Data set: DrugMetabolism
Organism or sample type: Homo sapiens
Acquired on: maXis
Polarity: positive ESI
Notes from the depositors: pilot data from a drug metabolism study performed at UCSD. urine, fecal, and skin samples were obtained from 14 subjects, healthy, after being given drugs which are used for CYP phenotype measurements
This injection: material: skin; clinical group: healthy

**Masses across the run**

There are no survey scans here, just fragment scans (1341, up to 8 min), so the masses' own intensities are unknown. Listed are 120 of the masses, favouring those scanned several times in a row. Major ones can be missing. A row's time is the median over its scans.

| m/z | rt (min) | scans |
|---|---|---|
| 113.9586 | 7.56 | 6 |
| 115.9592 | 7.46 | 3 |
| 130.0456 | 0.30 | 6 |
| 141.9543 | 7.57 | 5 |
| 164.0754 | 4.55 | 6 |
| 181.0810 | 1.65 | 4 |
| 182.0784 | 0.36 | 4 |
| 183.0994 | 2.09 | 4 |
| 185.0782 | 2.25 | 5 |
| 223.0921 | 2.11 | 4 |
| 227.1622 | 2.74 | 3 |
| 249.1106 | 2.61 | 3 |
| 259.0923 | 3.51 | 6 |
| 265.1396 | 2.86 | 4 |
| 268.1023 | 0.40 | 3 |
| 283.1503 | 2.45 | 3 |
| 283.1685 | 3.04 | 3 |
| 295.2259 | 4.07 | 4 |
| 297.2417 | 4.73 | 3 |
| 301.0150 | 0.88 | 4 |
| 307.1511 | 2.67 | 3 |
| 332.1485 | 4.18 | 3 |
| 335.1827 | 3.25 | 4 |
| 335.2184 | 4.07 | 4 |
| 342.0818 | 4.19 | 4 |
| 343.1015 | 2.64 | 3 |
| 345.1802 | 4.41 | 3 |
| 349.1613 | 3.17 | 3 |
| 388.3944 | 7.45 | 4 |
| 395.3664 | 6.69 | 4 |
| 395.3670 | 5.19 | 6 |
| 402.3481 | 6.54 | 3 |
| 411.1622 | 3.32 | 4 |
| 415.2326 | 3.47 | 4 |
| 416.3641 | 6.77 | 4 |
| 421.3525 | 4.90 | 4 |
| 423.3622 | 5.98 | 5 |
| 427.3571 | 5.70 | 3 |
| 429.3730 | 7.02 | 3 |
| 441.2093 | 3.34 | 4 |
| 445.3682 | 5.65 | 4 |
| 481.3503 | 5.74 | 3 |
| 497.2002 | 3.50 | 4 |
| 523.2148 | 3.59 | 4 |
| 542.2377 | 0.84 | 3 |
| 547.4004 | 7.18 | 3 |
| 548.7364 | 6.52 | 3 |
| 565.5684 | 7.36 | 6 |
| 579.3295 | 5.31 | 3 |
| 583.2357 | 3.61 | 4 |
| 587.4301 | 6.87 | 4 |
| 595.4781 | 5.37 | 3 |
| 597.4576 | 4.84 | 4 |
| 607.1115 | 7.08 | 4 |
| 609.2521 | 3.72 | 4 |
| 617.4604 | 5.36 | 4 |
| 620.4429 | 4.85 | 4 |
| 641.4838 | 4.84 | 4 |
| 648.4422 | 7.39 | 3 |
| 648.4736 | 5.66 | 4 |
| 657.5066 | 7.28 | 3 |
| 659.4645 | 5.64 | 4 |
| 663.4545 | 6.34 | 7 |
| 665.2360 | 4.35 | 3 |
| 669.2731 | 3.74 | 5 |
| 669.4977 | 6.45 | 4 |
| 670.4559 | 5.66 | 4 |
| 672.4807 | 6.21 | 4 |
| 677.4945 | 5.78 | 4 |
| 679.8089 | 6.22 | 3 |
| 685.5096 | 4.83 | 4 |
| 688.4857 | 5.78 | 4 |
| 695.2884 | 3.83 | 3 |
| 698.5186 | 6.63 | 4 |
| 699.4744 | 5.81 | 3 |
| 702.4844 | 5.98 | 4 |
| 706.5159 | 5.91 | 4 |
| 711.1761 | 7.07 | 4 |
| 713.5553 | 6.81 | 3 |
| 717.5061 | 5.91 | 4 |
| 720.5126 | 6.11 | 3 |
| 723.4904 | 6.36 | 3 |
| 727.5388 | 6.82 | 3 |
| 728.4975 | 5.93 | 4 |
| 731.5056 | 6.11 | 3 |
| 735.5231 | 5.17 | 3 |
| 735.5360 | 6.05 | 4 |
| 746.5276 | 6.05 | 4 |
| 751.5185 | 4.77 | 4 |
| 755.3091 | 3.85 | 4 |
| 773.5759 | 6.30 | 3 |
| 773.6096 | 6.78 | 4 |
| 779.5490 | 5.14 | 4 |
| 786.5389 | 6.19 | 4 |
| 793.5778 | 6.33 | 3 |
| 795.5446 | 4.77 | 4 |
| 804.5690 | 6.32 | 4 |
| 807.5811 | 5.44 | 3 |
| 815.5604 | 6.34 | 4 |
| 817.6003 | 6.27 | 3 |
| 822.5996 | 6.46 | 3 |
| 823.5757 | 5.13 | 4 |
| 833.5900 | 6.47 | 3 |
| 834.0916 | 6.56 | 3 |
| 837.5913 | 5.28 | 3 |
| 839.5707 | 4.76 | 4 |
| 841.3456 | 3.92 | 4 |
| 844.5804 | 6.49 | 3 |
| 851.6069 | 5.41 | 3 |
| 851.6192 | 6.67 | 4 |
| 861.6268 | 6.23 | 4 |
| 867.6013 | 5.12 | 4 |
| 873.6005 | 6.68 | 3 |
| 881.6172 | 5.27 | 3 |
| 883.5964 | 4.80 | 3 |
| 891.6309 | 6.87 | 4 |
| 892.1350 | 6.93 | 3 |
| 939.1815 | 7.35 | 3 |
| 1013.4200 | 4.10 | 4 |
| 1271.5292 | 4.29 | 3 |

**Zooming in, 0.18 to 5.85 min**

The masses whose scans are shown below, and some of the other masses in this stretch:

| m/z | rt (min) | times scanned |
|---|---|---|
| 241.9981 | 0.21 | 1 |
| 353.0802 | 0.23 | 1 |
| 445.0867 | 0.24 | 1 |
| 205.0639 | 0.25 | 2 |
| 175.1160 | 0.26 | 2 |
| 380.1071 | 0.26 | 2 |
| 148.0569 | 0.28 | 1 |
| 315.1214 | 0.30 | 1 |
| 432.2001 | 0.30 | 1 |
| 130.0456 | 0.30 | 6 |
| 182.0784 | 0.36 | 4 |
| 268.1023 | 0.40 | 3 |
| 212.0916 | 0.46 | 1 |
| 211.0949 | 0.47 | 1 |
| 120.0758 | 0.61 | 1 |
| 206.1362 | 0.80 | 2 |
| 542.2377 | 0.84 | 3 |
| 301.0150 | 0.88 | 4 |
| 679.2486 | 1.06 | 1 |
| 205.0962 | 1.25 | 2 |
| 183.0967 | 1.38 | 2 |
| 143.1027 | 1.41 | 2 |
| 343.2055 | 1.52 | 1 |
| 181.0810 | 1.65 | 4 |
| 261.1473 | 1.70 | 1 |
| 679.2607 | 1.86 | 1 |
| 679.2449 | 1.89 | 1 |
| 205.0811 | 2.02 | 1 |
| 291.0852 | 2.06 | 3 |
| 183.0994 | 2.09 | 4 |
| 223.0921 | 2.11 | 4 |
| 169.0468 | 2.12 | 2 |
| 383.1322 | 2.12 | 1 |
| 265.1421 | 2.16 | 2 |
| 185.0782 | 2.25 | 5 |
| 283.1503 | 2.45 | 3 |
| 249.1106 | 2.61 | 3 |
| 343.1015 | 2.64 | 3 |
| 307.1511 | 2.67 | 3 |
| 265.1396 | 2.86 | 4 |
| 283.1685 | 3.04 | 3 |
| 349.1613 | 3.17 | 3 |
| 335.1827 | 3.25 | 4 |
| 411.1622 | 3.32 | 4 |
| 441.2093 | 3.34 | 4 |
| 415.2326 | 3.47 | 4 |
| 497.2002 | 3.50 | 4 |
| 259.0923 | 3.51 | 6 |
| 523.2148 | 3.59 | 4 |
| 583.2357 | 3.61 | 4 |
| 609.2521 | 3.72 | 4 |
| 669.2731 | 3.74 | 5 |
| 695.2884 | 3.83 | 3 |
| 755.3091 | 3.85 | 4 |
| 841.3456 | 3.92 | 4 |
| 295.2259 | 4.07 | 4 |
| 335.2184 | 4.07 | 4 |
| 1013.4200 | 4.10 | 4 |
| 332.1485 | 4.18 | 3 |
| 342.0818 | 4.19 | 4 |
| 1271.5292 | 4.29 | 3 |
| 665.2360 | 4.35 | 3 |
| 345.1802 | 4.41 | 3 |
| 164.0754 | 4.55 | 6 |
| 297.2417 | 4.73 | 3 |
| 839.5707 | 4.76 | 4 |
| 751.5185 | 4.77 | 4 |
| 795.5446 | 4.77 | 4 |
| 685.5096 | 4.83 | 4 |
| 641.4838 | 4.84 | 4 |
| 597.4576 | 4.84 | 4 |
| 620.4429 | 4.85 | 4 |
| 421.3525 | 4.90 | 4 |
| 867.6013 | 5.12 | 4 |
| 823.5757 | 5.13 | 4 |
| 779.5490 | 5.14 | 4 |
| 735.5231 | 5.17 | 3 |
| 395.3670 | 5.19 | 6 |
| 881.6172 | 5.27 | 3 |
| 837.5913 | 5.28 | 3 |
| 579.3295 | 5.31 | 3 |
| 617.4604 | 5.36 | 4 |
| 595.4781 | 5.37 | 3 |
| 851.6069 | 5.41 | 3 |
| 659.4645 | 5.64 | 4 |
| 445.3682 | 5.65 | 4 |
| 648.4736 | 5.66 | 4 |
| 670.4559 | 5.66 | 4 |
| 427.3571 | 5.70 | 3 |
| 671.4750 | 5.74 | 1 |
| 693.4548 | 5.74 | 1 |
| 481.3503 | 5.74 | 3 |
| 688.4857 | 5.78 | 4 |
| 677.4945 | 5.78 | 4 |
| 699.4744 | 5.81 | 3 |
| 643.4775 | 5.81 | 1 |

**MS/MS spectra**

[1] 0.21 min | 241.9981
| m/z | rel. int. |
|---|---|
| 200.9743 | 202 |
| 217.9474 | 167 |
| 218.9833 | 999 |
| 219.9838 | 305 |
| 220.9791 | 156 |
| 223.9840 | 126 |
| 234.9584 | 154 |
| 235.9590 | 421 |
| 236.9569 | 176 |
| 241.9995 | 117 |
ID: Likely inorganic or metal-containing ion. Estimated probability 0.80.

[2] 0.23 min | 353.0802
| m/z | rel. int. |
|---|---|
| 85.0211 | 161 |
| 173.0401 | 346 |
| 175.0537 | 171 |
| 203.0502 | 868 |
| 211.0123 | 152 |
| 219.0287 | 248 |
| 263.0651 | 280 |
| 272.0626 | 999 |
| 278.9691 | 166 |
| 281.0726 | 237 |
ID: Formula candidates: C15H17N2O6S+, score 0.29.

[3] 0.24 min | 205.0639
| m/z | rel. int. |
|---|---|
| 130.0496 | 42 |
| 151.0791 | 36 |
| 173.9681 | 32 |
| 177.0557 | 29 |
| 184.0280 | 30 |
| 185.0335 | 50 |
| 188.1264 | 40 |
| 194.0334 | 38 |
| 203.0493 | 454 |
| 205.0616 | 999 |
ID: Formula candidates: C7H13N2O3S+, score 0.10.

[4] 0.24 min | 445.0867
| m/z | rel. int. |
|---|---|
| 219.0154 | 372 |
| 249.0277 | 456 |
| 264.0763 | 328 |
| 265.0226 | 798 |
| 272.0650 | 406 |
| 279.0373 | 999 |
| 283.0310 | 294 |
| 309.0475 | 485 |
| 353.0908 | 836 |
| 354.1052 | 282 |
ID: Likely metal adduct ion. Estimated probability 0.86.

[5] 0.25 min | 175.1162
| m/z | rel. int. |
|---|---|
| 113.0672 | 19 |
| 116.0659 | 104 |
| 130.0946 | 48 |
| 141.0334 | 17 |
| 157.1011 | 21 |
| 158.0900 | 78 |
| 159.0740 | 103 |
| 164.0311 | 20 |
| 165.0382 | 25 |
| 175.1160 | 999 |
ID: Mass differences fit NH3 to 158.0900, CH3NO to 130.0946.

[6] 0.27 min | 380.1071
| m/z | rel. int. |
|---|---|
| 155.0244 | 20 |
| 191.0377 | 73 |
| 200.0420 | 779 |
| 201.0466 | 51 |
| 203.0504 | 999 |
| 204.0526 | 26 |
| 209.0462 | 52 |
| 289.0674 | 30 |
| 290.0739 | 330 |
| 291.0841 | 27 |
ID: Mass differences fit C6H12O6 to 200.0420. Formula candidates: C16H18N3O8+, score 0.19; C12H24NNaO9P+, score 0.18.

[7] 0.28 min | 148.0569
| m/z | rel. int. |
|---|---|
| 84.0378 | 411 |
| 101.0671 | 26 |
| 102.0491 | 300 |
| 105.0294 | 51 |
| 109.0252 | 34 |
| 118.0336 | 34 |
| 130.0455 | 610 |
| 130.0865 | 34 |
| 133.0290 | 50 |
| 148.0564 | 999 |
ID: Tentative composition C3H11NNaO4+. This ion alone may not settle the call.

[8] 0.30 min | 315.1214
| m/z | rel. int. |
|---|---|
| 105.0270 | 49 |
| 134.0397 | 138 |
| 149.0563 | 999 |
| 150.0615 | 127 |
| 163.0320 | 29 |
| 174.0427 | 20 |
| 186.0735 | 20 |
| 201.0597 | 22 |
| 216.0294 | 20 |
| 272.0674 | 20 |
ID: Tentative composition C18H19O5+. This scan alone may not settle the call. Some main peaks are unassigned, so the spectrum may be mixed.

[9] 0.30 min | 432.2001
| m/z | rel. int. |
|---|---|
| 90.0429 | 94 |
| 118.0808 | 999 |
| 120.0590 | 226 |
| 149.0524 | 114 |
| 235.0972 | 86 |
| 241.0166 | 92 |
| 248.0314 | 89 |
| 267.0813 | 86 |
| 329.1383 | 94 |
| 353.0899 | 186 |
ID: Tentative composition C23H30NO7+. This scan alone may not settle the call. Some main peaks are unassigned, so the spectrum may be mixed.

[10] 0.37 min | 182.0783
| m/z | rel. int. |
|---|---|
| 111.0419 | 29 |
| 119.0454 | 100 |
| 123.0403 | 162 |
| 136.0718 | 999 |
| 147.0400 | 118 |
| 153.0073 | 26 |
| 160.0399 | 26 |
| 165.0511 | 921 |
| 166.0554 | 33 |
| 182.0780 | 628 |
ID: Tentative composition C7H13NNaO3+. This scan alone may not settle the call. Estimated probability 0.74.
Peaks:
  182.0780: C7H13NNaO3+ precursor
  165.0511: C7H10NaO3+ (loss of NH3)
  136.0718: C6H11NNaO+ (loss of CH2O2)
  123.0403: C5H8NaO2+ (loss of C2H5NO)
  119.0454: C6H8NaO+ (loss of CH5NO2)

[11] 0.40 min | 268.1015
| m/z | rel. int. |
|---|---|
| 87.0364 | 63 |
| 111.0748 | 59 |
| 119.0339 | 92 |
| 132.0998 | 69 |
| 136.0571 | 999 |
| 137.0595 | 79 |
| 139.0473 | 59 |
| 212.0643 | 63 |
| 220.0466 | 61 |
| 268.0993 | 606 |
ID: Mass differences fit C5H8O4 to 136.0571.

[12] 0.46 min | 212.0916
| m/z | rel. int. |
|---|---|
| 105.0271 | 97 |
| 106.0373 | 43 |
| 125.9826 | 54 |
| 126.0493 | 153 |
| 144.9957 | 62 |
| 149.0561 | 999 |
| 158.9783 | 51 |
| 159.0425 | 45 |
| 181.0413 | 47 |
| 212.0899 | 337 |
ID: Ion C10H14NO4+, likely [M+NH4]+ of C10H10O4; structure open. Some main peaks are unassigned, so the spectrum may be mixed.

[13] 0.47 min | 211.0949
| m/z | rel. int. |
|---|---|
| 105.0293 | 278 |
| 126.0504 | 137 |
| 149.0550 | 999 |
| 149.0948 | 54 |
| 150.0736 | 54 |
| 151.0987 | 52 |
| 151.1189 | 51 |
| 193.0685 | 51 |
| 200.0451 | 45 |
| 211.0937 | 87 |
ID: The ion is C11H15O4+. This scan alone may not settle the call. Some main peaks are unassigned, so the spectrum may be mixed.

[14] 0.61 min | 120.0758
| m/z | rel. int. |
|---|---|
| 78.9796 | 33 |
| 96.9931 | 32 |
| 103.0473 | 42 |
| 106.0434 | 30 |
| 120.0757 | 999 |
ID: Tentative composition C3H10N3O2+. This scan alone may not settle the call.

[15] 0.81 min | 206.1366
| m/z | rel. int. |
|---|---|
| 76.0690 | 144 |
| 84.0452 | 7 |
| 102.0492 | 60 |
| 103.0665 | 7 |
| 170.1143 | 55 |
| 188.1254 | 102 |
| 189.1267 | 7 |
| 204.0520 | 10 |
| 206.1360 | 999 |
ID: The ion is C9H20NO4+.

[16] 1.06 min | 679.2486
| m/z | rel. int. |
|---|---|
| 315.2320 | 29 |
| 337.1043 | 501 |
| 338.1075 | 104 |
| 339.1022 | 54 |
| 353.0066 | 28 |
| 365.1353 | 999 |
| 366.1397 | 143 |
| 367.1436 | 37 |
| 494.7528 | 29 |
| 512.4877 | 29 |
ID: Formula candidates: C29H43O18+, score 0.10.

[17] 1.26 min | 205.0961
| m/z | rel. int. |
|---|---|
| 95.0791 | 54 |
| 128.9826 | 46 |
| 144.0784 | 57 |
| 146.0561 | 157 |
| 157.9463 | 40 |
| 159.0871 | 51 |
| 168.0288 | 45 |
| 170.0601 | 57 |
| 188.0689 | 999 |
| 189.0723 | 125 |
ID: [M+H]+ of C11H12N2O2, probably Tryptophan, NC(Cc1c[nH]c2ccccc12)C(=O)O. This scan alone may not settle the call. Estimated probability 0.72.
Peaks:
  188.0689: C11H10NO2+ (loss of NH3)
  170.0601: C11H8NO+ (loss of H2O + NH3)
  144.0784: C10H10N+ (loss of CH3NO2)
Ranked candidates for C11H12N2O2 [M+H]+:
  72% Tryptophan, NC(Cc1c[nH]c2ccccc12)C(=O)O
  28% none of these

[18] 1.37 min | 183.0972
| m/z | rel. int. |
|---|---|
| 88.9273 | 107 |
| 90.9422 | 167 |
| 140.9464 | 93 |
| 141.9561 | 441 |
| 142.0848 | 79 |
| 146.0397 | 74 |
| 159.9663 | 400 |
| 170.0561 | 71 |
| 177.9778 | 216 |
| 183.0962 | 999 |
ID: Likely inorganic or metal-containing ion. Estimated probability 0.80.

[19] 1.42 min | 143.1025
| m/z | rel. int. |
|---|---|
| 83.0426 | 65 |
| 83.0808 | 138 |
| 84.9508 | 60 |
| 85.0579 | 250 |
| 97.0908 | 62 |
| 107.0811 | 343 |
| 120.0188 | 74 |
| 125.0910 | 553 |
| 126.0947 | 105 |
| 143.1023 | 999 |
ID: Tentative composition C6H16NaO2+. This ion alone may not settle the call.

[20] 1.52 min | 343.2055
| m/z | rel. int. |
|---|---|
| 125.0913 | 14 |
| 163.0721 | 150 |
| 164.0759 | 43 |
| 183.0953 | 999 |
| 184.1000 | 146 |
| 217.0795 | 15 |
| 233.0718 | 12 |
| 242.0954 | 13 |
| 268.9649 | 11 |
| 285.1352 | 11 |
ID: Tentative composition C16H32NaO6+. This scan alone may not settle the call. Some main peaks are unassigned, so the spectrum may be mixed.

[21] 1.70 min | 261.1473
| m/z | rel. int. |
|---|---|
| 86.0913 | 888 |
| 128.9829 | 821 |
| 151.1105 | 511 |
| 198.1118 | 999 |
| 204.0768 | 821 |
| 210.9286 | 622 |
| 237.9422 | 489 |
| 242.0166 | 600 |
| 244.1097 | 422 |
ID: Tentative composition C11H21N2O5+. This scan alone may not settle the call.

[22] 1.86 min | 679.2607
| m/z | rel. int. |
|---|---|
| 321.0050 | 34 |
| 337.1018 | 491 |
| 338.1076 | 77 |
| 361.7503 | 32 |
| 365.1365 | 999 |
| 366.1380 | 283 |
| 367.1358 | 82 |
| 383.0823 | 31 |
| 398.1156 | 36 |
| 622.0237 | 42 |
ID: Formula candidates: C33H43O15+, score 0.46.

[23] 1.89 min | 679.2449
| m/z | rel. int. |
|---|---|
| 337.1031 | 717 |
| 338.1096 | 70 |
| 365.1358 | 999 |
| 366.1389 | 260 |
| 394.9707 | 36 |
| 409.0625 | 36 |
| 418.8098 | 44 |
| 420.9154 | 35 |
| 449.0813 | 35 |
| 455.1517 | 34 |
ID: No confident match or formula.

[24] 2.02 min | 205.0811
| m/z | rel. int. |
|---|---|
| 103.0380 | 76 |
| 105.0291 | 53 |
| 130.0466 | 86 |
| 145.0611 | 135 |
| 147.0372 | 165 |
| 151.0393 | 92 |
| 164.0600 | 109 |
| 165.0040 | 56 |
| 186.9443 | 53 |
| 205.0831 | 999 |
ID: Tentative composition C10H14NaO3+. This scan alone may not settle the call.

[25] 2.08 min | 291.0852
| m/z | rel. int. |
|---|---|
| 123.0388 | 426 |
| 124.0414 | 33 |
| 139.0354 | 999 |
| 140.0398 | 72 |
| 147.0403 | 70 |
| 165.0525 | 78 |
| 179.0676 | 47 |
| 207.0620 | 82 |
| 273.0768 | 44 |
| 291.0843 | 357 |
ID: The ion is C15H15O6+. This scan alone may not settle the call. Some main peaks are unassigned, so the spectrum may be mixed.

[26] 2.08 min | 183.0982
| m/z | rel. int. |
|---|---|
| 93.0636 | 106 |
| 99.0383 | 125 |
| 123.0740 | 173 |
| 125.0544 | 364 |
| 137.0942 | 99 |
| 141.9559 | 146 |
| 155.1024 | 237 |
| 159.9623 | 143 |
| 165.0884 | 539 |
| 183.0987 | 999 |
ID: Tentative composition C8H16NaO3+. This ion alone may not settle the call.

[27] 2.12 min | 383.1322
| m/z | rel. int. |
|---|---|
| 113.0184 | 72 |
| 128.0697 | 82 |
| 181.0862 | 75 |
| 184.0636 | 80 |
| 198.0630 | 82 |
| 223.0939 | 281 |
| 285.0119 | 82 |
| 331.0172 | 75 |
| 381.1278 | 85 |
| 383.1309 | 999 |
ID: Tentative composition C16H24NaO9+. This ion alone may not settle the call.

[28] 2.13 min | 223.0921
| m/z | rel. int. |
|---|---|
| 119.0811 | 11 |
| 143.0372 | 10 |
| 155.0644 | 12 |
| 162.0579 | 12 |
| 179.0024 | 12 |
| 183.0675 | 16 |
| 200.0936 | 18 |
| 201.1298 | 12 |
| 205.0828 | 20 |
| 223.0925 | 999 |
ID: Tentative composition C10H16NaO4+. This scan alone may not settle the call.

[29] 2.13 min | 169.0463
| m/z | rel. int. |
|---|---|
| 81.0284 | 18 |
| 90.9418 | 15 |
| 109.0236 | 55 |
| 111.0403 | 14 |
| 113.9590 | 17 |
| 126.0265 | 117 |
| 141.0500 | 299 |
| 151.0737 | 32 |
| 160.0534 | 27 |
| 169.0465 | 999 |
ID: Tentative composition C6H10NaO4+. This scan alone may not settle the call. Estimated probability 0.69.
Peaks:
  169.0465: C6H10NaO4+ precursor
  141.0500: C5H10NaO3+ (loss of CO)
  111.0403: C4H8NaO2+ (loss of C2H2O2)

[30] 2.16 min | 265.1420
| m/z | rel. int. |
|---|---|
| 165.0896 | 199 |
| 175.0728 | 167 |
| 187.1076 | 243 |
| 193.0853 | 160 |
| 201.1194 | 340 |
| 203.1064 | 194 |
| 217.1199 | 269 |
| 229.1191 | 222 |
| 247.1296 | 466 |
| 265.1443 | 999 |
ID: Tentative composition C15H21O4+.

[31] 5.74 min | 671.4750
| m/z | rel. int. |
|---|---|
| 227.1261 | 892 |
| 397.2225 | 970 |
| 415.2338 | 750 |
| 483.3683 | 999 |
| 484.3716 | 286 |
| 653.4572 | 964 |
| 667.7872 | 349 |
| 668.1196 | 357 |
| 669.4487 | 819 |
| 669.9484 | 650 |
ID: Tentative composition C37H67O10+.
Peaks:
  653.4572: C37H65O9+ (loss of H2O)
  483.3683: C28H51O6+ (loss of C9H16O4)
  415.2338: C21H35O8+
  397.2225: C21H33O7+
  227.1261: C12H19O4+

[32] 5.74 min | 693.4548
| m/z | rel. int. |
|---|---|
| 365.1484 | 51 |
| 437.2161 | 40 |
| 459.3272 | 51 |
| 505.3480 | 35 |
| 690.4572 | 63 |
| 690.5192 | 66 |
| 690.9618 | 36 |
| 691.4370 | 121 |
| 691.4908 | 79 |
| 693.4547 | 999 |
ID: The ion is C37H66NaO10+. This ion alone may not settle the call.

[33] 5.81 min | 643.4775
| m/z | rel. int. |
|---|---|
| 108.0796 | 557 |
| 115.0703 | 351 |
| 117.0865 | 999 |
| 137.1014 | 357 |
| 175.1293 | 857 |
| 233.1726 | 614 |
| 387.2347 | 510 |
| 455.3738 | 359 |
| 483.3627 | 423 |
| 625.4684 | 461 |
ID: The ion is C36H67O9+. This scan alone may not settle the call.

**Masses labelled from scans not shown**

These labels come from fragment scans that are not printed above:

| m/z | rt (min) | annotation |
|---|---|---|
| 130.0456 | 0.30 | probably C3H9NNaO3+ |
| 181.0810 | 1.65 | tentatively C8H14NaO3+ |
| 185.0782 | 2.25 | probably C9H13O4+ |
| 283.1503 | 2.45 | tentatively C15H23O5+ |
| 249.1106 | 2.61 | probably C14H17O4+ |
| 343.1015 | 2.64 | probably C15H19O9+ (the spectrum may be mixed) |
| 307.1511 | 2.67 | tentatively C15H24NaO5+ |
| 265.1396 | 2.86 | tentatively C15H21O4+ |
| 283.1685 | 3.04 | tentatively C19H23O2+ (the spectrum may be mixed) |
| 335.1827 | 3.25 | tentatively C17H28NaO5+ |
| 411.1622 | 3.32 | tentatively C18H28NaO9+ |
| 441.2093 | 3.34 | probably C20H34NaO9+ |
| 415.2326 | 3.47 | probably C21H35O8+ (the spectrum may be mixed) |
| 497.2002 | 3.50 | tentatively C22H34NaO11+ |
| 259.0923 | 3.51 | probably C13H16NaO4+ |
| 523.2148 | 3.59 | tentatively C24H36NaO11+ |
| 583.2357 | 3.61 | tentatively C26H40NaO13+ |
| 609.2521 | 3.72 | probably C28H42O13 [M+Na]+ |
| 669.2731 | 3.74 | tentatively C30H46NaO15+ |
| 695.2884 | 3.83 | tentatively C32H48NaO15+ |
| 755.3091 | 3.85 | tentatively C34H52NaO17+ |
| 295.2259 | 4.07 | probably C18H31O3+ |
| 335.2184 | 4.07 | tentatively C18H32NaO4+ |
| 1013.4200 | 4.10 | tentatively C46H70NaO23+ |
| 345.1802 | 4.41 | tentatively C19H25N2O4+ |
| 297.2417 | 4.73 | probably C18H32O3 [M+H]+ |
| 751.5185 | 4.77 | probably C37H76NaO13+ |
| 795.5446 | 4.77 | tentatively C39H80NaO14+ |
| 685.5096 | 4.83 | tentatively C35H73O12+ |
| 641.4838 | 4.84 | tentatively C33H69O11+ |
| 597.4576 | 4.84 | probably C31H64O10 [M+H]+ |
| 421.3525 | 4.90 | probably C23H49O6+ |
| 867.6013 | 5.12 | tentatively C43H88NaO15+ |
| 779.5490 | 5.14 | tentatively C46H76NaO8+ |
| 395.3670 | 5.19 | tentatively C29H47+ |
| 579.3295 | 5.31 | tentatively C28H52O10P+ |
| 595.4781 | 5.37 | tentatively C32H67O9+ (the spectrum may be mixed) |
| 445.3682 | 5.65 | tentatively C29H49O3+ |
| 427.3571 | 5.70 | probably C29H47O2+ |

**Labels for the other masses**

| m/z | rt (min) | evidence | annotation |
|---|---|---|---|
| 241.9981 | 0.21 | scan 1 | probably an inorganic or metal-containing ion |
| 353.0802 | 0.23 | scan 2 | no label |
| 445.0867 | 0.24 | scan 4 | probably a metal adduct ion |
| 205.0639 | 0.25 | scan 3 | no label |
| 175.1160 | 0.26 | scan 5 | no label |
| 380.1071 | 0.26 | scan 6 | no label |
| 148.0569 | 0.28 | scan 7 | tentatively C3H11NNaO4+ |
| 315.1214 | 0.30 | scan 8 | tentatively C18H19O5+ (the spectrum may be mixed) |
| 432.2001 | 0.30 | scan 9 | tentatively C23H30NO7+ (the spectrum may be mixed) |
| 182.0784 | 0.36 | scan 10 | tentatively C7H13NNaO3+ |
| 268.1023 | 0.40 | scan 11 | no label |
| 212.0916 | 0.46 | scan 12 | probably C10H10O4 [M+NH4]+ (the spectrum may be mixed) |
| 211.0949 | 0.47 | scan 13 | probably C11H15O4+ (the spectrum may be mixed) |
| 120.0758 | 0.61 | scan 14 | tentatively C3H10N3O2+ |
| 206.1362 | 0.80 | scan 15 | probably C9H20NO4+ |
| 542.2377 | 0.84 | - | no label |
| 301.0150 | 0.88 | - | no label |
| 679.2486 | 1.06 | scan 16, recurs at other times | no label (perhaps background, or a peak's tail) |
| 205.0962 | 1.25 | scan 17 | likely Tryptophan, C11H12N2O2 [M+H]+ |
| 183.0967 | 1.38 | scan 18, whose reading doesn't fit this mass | no label |
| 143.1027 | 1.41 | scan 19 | tentatively C6H16NaO2+ |
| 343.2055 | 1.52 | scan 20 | tentatively C16H32NaO6+ (the spectrum may be mixed) |
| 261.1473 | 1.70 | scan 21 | tentatively C11H21N2O5+ |
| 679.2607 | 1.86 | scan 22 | no label |
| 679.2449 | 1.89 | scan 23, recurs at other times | no label (perhaps background, or a peak's tail) |
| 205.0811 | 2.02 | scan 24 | tentatively C10H14NaO3+ |
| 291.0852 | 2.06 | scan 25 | probably C15H15O6+ (the spectrum may be mixed) |
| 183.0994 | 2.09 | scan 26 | tentatively C8H16NaO3+ |
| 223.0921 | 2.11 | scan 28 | tentatively C10H16NaO4+ |
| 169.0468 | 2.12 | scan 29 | tentatively C6H10NaO4+ |
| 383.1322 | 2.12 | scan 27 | tentatively C16H24NaO9+ |
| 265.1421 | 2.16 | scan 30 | tentatively C15H21O4+ |
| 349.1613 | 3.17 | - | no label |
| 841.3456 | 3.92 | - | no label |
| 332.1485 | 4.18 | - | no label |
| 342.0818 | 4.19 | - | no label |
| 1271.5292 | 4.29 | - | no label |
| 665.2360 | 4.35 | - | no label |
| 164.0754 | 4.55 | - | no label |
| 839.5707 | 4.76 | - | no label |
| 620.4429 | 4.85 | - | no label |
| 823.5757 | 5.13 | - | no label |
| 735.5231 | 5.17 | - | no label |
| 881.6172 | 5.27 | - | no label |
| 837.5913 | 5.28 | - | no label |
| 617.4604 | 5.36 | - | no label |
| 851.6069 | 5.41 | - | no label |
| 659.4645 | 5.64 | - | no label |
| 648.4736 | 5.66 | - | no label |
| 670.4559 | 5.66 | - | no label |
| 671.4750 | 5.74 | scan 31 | tentatively C37H67O10+ |
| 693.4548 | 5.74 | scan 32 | probably C37H66NaO10+ |
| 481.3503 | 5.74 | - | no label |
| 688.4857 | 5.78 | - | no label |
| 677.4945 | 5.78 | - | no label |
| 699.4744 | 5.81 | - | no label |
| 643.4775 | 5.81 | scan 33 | probably C36H67O9+ |